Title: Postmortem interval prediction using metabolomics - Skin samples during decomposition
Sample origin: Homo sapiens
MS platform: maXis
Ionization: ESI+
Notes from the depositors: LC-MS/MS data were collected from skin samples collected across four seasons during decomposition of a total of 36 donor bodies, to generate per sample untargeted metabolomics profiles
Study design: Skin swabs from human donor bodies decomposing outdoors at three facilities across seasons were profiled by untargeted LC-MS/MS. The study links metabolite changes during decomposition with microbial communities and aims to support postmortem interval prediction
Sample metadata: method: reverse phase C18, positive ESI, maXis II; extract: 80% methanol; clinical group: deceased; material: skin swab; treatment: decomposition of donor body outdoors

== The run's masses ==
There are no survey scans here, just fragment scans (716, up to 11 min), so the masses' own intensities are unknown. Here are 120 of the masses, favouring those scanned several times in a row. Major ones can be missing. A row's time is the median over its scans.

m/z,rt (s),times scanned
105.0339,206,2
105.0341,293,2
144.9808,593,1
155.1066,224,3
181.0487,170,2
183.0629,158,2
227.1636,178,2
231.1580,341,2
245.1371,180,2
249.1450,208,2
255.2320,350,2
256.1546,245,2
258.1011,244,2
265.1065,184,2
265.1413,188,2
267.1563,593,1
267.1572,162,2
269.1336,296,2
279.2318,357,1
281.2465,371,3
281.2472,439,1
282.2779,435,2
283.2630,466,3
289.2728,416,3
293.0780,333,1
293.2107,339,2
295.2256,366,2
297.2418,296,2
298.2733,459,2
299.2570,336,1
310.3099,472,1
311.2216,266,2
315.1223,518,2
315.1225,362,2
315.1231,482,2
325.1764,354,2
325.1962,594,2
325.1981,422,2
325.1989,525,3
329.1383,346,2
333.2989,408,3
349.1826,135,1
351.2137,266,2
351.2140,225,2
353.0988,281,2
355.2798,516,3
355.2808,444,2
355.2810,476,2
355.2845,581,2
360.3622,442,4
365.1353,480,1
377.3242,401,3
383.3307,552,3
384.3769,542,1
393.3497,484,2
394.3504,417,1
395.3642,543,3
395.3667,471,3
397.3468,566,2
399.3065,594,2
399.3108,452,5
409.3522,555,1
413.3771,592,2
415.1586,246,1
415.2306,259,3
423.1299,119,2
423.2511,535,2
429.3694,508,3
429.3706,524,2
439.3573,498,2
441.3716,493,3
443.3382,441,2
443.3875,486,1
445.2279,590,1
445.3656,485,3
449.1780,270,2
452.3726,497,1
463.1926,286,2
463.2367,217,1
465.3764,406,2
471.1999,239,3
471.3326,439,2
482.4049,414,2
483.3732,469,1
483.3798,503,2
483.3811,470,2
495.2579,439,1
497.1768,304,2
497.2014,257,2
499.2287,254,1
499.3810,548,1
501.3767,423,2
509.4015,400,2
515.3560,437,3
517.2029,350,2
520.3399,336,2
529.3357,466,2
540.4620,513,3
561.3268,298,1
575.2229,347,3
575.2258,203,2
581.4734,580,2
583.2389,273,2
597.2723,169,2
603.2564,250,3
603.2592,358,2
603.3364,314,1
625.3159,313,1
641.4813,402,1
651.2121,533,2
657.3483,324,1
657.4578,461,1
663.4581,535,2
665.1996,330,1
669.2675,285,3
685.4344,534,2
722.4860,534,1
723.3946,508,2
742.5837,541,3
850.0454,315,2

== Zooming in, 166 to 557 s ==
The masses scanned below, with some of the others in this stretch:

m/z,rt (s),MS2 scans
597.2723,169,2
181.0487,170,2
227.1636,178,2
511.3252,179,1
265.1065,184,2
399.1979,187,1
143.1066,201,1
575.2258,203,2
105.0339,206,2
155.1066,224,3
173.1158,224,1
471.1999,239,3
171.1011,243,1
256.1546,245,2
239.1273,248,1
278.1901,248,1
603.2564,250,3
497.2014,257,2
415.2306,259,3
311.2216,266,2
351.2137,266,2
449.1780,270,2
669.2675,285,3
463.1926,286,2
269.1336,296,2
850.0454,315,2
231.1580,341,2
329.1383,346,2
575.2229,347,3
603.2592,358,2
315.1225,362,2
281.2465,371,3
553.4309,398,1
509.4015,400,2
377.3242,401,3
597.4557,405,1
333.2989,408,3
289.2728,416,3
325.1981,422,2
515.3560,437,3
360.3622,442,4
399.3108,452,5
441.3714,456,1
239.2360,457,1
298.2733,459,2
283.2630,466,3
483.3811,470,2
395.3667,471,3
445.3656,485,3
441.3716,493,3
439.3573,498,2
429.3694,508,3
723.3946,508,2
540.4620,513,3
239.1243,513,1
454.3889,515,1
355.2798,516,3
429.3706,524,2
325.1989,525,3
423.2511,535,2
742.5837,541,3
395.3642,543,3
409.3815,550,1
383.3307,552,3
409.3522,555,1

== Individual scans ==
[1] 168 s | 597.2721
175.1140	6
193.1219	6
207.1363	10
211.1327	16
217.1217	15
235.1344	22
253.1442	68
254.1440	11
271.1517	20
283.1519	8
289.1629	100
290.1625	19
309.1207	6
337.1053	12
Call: C26H45O15+; most likely C26H44O15 as [M+H]+. No structure assigned.
Peak formulas, by exact mass:
309.1207 C12H21O9+
289.1629 C14H25O6+
283.1519 C15H23O5+
271.1517 C14H23O5+
253.1442 C14H21O4+
235.1344 C14H19O3+
217.1217 C14H17O2+
211.1327 C12H19O3+
207.1363 C13H19O2+
193.1219 C12H17O2+

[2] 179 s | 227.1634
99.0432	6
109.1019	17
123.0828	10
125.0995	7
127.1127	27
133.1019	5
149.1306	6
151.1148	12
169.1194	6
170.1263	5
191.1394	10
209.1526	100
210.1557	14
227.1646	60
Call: C13H23O3+; most likely C13H22O3 as [M+H]+. No structure assigned.
Peak formulas, by exact mass:
227.1646 C13H23O3+ (precursor)
209.1526 C13H21O2+ loss of H2O
133.1019 C10H13+
127.1127 C8H15O+ loss of C5H8O2
109.1019 C8H13+ loss of C5H10O3
99.0432 C5H7O2+ loss of C8H16O

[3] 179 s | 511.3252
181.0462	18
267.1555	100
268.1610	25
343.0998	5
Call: The ion is C26H48NaO8+.
Peak formulas, by exact mass:
267.1555 C13H24NaO4+
181.0462 C7H10NaO4+

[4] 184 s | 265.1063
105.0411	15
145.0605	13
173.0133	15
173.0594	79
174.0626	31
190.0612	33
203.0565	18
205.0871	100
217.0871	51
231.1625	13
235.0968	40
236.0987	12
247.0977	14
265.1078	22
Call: The ion is C14H17O5+.
Chance of each structure for C14H16O5 [M+H]+:
18% COC(=O)C1=C(O)CCc2c1ccc(OC)c2OC
5% COC(=O)C12C=CC(=O)C3(OC)OCC(C=CC1)C23
4% COC(=O)C1CC(=O)c2c(cc(OC)cc2OC)C1
73% none of these
Peak formulas, by exact mass:
265.1078 C14H17O5+ (precursor)
247.0977 C14H15O4+ loss of H2O
235.0968 C13H15O4+ loss of CH2O
217.0871 C13H13O3+ loss of CH4O2
205.0871 C12H13O3+ loss of C2H4O2
173.0594 C11H9O2+ loss of C3H8O3

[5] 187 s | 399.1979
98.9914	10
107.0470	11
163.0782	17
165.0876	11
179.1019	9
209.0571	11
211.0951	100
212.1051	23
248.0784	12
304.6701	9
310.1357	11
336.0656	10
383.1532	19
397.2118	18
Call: The ion is C18H32NaO8+. Another ion of the same compound would help confirm this.
Peak formulas, by exact mass:
165.0876 C8H14NaO2+
107.0470 C5H8NaO+

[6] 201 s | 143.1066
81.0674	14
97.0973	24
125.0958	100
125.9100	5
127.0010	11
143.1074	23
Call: C8H15O2+; most likely C8H14O2 as [M+H]+. No structure assigned.
Chance of each structure for C8H14O2 [M+H]+:
25% CCCC1CCCC(=O)O1
4% gamma-Octanolactone, CCCCC1CCC(=O)O1
3% 5-methyl-2-methylidenecyclohexane-1,3-diol, C=C1C(O)CC(C)CC1O
68% none of these
Peak formulas, by exact mass:
143.1074 C8H15O2+ (precursor)
125.0958 C8H13O+ loss of H2O

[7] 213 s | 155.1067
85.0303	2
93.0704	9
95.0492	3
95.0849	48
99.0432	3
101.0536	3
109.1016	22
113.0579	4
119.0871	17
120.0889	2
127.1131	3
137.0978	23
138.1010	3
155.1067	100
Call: C9H15O2+; most likely C9H14O2 as [M+H]+. No structure assigned.
Chance of each structure for C9H14O2 [M+H]+:
14% 5-pent-1-enyloxolan-2-one, CCCC=CC1CCC(=O)O1
4% 5-(3-methylbut-1-enyl)oxolan-2-one, CC(C)C=CC1CCC(=O)O1
82% none of these
Peak formulas, by exact mass:
155.1067 C9H15O2+ (precursor)
137.0978 C9H13O+ loss of H2O
127.1131 C8H15O+ loss of CO
119.0871 C9H11+ loss of 2 H2O
109.1016 C8H13+ loss of CH2O2
99.0432 C5H7O2+ loss of C4H8
95.0849 C7H11+ loss of C2H4O2
95.0492 C6H7O+ loss of C3H8O
93.0704 C7H9+ loss of C2H6O2

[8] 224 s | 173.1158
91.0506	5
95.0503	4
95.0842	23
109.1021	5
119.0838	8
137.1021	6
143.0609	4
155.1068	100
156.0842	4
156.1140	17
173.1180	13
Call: C9H17O3+; most likely C9H16O3 as [M+H]+. No structure assigned.
Chance of each structure for C9H16O3 [M+H]+:
24% Hexacyclonate, O=C(O)CC1(CO)CCCCC1
9% 6-(2-hydroxybutyl)oxan-2-one, CCC(O)CC1CCCC(=O)O1
8% FA 9:1+1O, O=CCCCCCCCC(=O)O
7% 8-oxo-nonanoic acid, CC(=O)CCCCCCC(=O)O
52% none of these
Peak formulas, by exact mass:
173.1180 C9H17O3+ (precursor)
155.1068 C9H15O2+ loss of H2O
119.0838 C9H11+ loss of 3 H2O
109.1021 C8H13+ loss of CH2O2 + H2O
95.0842 C7H11+ loss of C2H6O3
95.0503 C6H7O+

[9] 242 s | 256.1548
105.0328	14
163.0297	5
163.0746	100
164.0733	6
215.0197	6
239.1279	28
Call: C13H22NO4+; most likely C13H18O4 as [M+NH4]+. No structure assigned. Likely class: Benzene and substituted derivatives.
Chance of each structure for C13H18O4 [M+NH4]+:
28% 1-(2-hydroxypropoxy)propan-2-yl benzoate, CC(O)COCC(C)OC(=O)c1ccccc1
9% 1-(1-hydroxypropan-2-yloxy)propan-2-yl benzoate, CC(CO)OCC(C)OC(=O)c1ccccc1
7% 2-(2-hydroxypropoxy)propyl benzoate, CC(O)COC(C)COC(=O)c1ccccc1
3% 2-(1-hydroxypropan-2-yloxy)propyl benzoate, CC(CO)OC(C)COC(=O)c1ccccc1
53% none of these
Peak formulas, by exact mass:
239.1279 C13H19O4+ loss of NH3
163.0746 C10H11O2+
105.0328 C7H5O+

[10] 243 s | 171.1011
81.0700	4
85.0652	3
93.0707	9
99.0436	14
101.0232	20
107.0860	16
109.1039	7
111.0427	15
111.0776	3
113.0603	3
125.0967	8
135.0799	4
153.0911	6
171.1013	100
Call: The ion is C9H15O3+.
Peak formulas, by exact mass:
171.1013 C9H15O3+ (precursor)
153.0911 C9H13O2+ loss of H2O
135.0799 C9H11O+ loss of 2 H2O
125.0967 C8H13O+ loss of CH2O2
113.0603 C6H9O2+ loss of C3H6O
111.0427 C6H7O2+ loss of C3H8O
107.0860 C8H11+ loss of CH2O2 + H2O
101.0232 C4H5O3+ loss of C5H10
99.0436 C5H7O2+ loss of C4H8O
93.0707 C7H9+ loss of C2H6O3
85.0652 C5H9O+ loss of C4H6O2
81.0700 C6H9+ loss of C3H6O3

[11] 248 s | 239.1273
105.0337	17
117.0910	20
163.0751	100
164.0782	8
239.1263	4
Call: C13H19O4+; most likely C13H18O4 as [M+H]+. No structure assigned. Likely class: Benzene and substituted derivatives.
Peak formulas, by exact mass:
239.1263 C13H19O4+ (precursor)
163.0751 C10H11O2+ loss of C3H8O2
117.0910 C6H13O2+ loss of C7H6O2
105.0337 C7H5O+ loss of C6H14O3

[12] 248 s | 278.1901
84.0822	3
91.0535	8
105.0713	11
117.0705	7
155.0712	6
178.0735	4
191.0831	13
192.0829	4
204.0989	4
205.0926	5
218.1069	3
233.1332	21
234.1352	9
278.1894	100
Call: The ion is C20H24N+. Likely class: Dibenzocycloheptenes.
Peak formulas, by exact mass:
278.1894 C20H24N+ (precursor)
233.1332 C18H17+ loss of C2H7N
192.0829 C14H10N+ loss of C6H14
117.0705 C9H9+ loss of C11H15N
105.0713 C8H9+ loss of C12H15N
91.0535 C7H7+ loss of C13H17N
84.0822 C5H10N+ loss of C15H14

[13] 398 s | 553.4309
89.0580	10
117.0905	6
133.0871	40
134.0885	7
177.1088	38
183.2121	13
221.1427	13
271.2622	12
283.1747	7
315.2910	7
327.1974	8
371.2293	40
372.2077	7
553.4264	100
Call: C29H61O9+; most likely C29H60O9 as [M+H]+. No structure assigned. Likely class: Organooxygen compounds.
Chance of each structure for C29H60O9 [M+H]+:
36% CCCCCCCCCCCCCOCCOCCOCCOCCOCCOCCOCCOCCO
5% CC(C)CCCCCCCCCCOCCOCCOCCOCCOCCOCCOCCOCCO
59% none of these
Peak formulas, by exact mass:
553.4264 C29H61O9+ (precursor)
371.2293 C16H35O9+ loss of C13H26
315.2910 C19H39O3+
283.1747 C12H27O7+
271.2622 C17H35O2+
183.2121 C13H27+
133.0871 C6H13O3+
117.0905 C6H13O2+
89.0580 C4H9O2+

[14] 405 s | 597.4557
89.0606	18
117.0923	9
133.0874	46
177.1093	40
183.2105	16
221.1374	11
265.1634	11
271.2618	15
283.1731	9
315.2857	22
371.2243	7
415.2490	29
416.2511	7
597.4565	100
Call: C31H65O10+; most likely C31H64O10 as [M+H]+. No structure assigned.
Chance of each structure for C31H64O10 [M+H]+:
16% CCCCCCCCCCCCCOCCOCCOCCOCCOCCOCCOCCOCCOCCO
5% CC(C)CCCCCCCCCCOCCOCCOCCOCCOCCOCCOCCOCCOCCO
79% none of these
Peak formulas, by exact mass:
597.4565 C31H65O10+ (precursor)
371.2243 C16H35O9+
283.1731 C12H27O7+
271.2618 C17H35O2+
265.1634 C12H25O6+
221.1374 C10H21O5+
183.2105 C13H27+
133.0874 C6H13O3+
117.0923 C6H13O2+
89.0606 C4H9O2+

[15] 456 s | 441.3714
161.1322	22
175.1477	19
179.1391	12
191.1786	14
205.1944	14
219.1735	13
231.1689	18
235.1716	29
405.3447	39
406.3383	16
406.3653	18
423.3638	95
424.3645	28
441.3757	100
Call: The ion is C30H49O2+.
Peak formulas, by exact mass:
441.3757 C30H49O2+ (precursor)
423.3638 C30H47O+ loss of H2O
235.1716 C15H23O2+
219.1735 C15H23O+
205.1944 C15H25+
191.1786 C14H23+
175.1477 C13H19+
161.1322 C12H17+

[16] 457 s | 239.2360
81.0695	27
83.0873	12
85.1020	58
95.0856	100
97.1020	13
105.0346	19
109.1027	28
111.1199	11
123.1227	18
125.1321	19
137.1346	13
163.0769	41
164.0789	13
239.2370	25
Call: The ion is C16H31O+. Likely class: Fatty Acyls.
Peak formulas, by exact mass:
239.2370 C16H31O+ (precursor)
125.1321 C9H17+ loss of C7H14O
109.1027 C8H13+ loss of C8H18O
97.1020 C7H13+ loss of C9H18O
95.0856 C7H11+ loss of C9H20O
85.1020 C6H13+ loss of C10H18O
83.0873 C6H11+ loss of C10H20O
81.0695 C6H9+ loss of C10H22O

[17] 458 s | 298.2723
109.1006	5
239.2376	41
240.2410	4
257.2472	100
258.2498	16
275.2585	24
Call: The ion is C18H36NO2+.
Peak formulas, by exact mass:
257.2472 C16H33O2+ loss of C2H3N
239.2376 C16H31O+ loss of C2H5NO
109.1006 C8H13+ loss of C10H23NO2

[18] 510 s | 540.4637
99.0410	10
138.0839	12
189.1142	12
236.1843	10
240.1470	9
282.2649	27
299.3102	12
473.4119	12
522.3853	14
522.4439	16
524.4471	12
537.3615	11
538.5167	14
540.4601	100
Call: No annotation.

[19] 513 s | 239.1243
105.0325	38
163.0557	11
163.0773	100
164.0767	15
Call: Ion formula probably C13H19O4+. A better scan would help confirm this. Some main peaks are unassigned, so the spectrum may be mixed.

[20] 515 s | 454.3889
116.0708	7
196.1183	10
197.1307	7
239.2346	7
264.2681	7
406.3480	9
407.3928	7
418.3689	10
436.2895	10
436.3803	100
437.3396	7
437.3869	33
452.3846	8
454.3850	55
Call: Ion formula probably C27H52NO4+.
Peak formulas, by exact mass:
454.3850 C27H52NO4+ (precursor)
436.3803 C27H50NO3+ loss of H2O
418.3689 C27H48NO2+ loss of 2 H2O
264.2681 C18H34N+ loss of C9H18O4
239.2346 C16H31O+
197.1307 C15H17+
116.0708 C5H10NO2+

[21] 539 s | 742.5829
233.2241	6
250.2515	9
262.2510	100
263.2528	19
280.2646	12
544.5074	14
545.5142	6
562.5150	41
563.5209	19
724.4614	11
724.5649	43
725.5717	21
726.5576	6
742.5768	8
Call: C42H80NO9+; most likely C42H79NO9 as [M+H]+. No structure assigned. Likely class: Sphingolipids.
Peak formulas, by exact mass:
742.5768 C42H80NO9+ (precursor)
726.5576 C41H76NO9+ loss of CH4
724.5649 C42H78NO8+ loss of H2O
562.5150 C36H68NO3+ loss of C6H12O6
544.5074 C36H66NO2+ loss of C6H14O7
280.2646 C18H34NO+
262.2510 C18H32N+
250.2515 C17H32N+
233.2241 C17H29+

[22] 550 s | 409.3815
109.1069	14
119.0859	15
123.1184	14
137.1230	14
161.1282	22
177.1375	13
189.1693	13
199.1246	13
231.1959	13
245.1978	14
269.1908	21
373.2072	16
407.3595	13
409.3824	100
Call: Ion formula probably C30H49+. Another ion of the same compound would help confirm this. Some main peaks are unassigned, so the spectrum may be mixed.

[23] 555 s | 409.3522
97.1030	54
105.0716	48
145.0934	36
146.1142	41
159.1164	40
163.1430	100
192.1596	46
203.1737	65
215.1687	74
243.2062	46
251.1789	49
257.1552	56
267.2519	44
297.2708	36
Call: Small ions: 163.1430 C7H19N2O2+, 97.1030 C7H13+.

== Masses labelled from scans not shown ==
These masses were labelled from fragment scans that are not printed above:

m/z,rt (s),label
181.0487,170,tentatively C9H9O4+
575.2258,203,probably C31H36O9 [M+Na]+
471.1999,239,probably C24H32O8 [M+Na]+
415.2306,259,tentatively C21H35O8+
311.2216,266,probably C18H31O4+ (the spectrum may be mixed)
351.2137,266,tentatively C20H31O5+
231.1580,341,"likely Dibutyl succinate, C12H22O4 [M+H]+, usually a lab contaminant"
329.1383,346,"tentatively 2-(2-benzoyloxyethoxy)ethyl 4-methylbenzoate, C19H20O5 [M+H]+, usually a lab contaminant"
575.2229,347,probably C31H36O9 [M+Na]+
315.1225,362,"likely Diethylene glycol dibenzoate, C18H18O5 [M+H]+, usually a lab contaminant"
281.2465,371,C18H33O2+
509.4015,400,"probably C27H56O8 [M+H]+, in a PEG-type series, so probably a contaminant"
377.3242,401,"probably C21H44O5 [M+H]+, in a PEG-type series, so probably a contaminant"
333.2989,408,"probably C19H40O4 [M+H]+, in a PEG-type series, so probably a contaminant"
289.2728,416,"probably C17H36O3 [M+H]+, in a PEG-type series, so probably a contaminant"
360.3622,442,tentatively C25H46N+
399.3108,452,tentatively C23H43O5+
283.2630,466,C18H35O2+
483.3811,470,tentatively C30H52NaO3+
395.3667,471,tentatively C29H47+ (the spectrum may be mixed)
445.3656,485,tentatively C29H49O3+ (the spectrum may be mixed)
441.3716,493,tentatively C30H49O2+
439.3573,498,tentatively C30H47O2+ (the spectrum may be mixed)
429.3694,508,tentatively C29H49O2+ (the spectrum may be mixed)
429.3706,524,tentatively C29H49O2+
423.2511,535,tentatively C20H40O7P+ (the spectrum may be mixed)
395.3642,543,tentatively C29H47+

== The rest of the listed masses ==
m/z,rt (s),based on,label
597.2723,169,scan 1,probably C26H44O15 [M+H]+
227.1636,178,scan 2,probably C13H22O3 [M+H]+
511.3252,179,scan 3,C26H48NaO8+
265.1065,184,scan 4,C14H17O5+
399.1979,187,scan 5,probably C18H32NaO8+
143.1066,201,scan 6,probably C8H14O2 [M+H]+
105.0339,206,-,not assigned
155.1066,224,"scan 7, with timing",probably [M+H-H2O]+ of the molecule that gives 173.1158 (C9H16O3)
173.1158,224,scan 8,probably C9H16O3 [M+H]+
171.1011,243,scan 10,C9H15O3+
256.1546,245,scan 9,probably C13H18O4 [M+NH4]+
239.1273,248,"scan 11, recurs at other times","probably C13H18O4 [M+H]+ (perhaps background, or a peak's tail)"
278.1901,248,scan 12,C20H24N+
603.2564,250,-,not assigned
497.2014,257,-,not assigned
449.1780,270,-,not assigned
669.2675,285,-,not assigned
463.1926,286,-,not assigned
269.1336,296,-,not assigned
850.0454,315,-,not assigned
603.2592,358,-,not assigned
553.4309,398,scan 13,"probably C29H60O9 [M+H]+, in a PEG-type series, so probably a contaminant"
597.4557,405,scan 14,"probably C31H64O10 [M+H]+, in a PEG-type series, so probably a contaminant"
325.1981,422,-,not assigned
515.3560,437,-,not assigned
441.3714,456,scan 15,C30H49O2+
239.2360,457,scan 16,C16H31O+
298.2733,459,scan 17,C18H36NO2+
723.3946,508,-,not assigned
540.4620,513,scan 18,not assigned
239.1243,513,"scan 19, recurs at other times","tentatively C13H19O4+ (the spectrum may be mixed) (perhaps background, or a peak's tail)"
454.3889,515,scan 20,tentatively C27H52NO4+
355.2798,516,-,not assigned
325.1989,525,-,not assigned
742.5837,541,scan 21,probably C42H79NO9 [M+H]+
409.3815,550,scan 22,tentatively C30H49+ (the spectrum may be mixed)
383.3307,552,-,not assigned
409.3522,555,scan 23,not assigned

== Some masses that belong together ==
- At 224 s, 2 masses probably come from one molecule, C9H16O3: 173.1158 [M+H]+ and 155.1066 [M+H-H2O]+.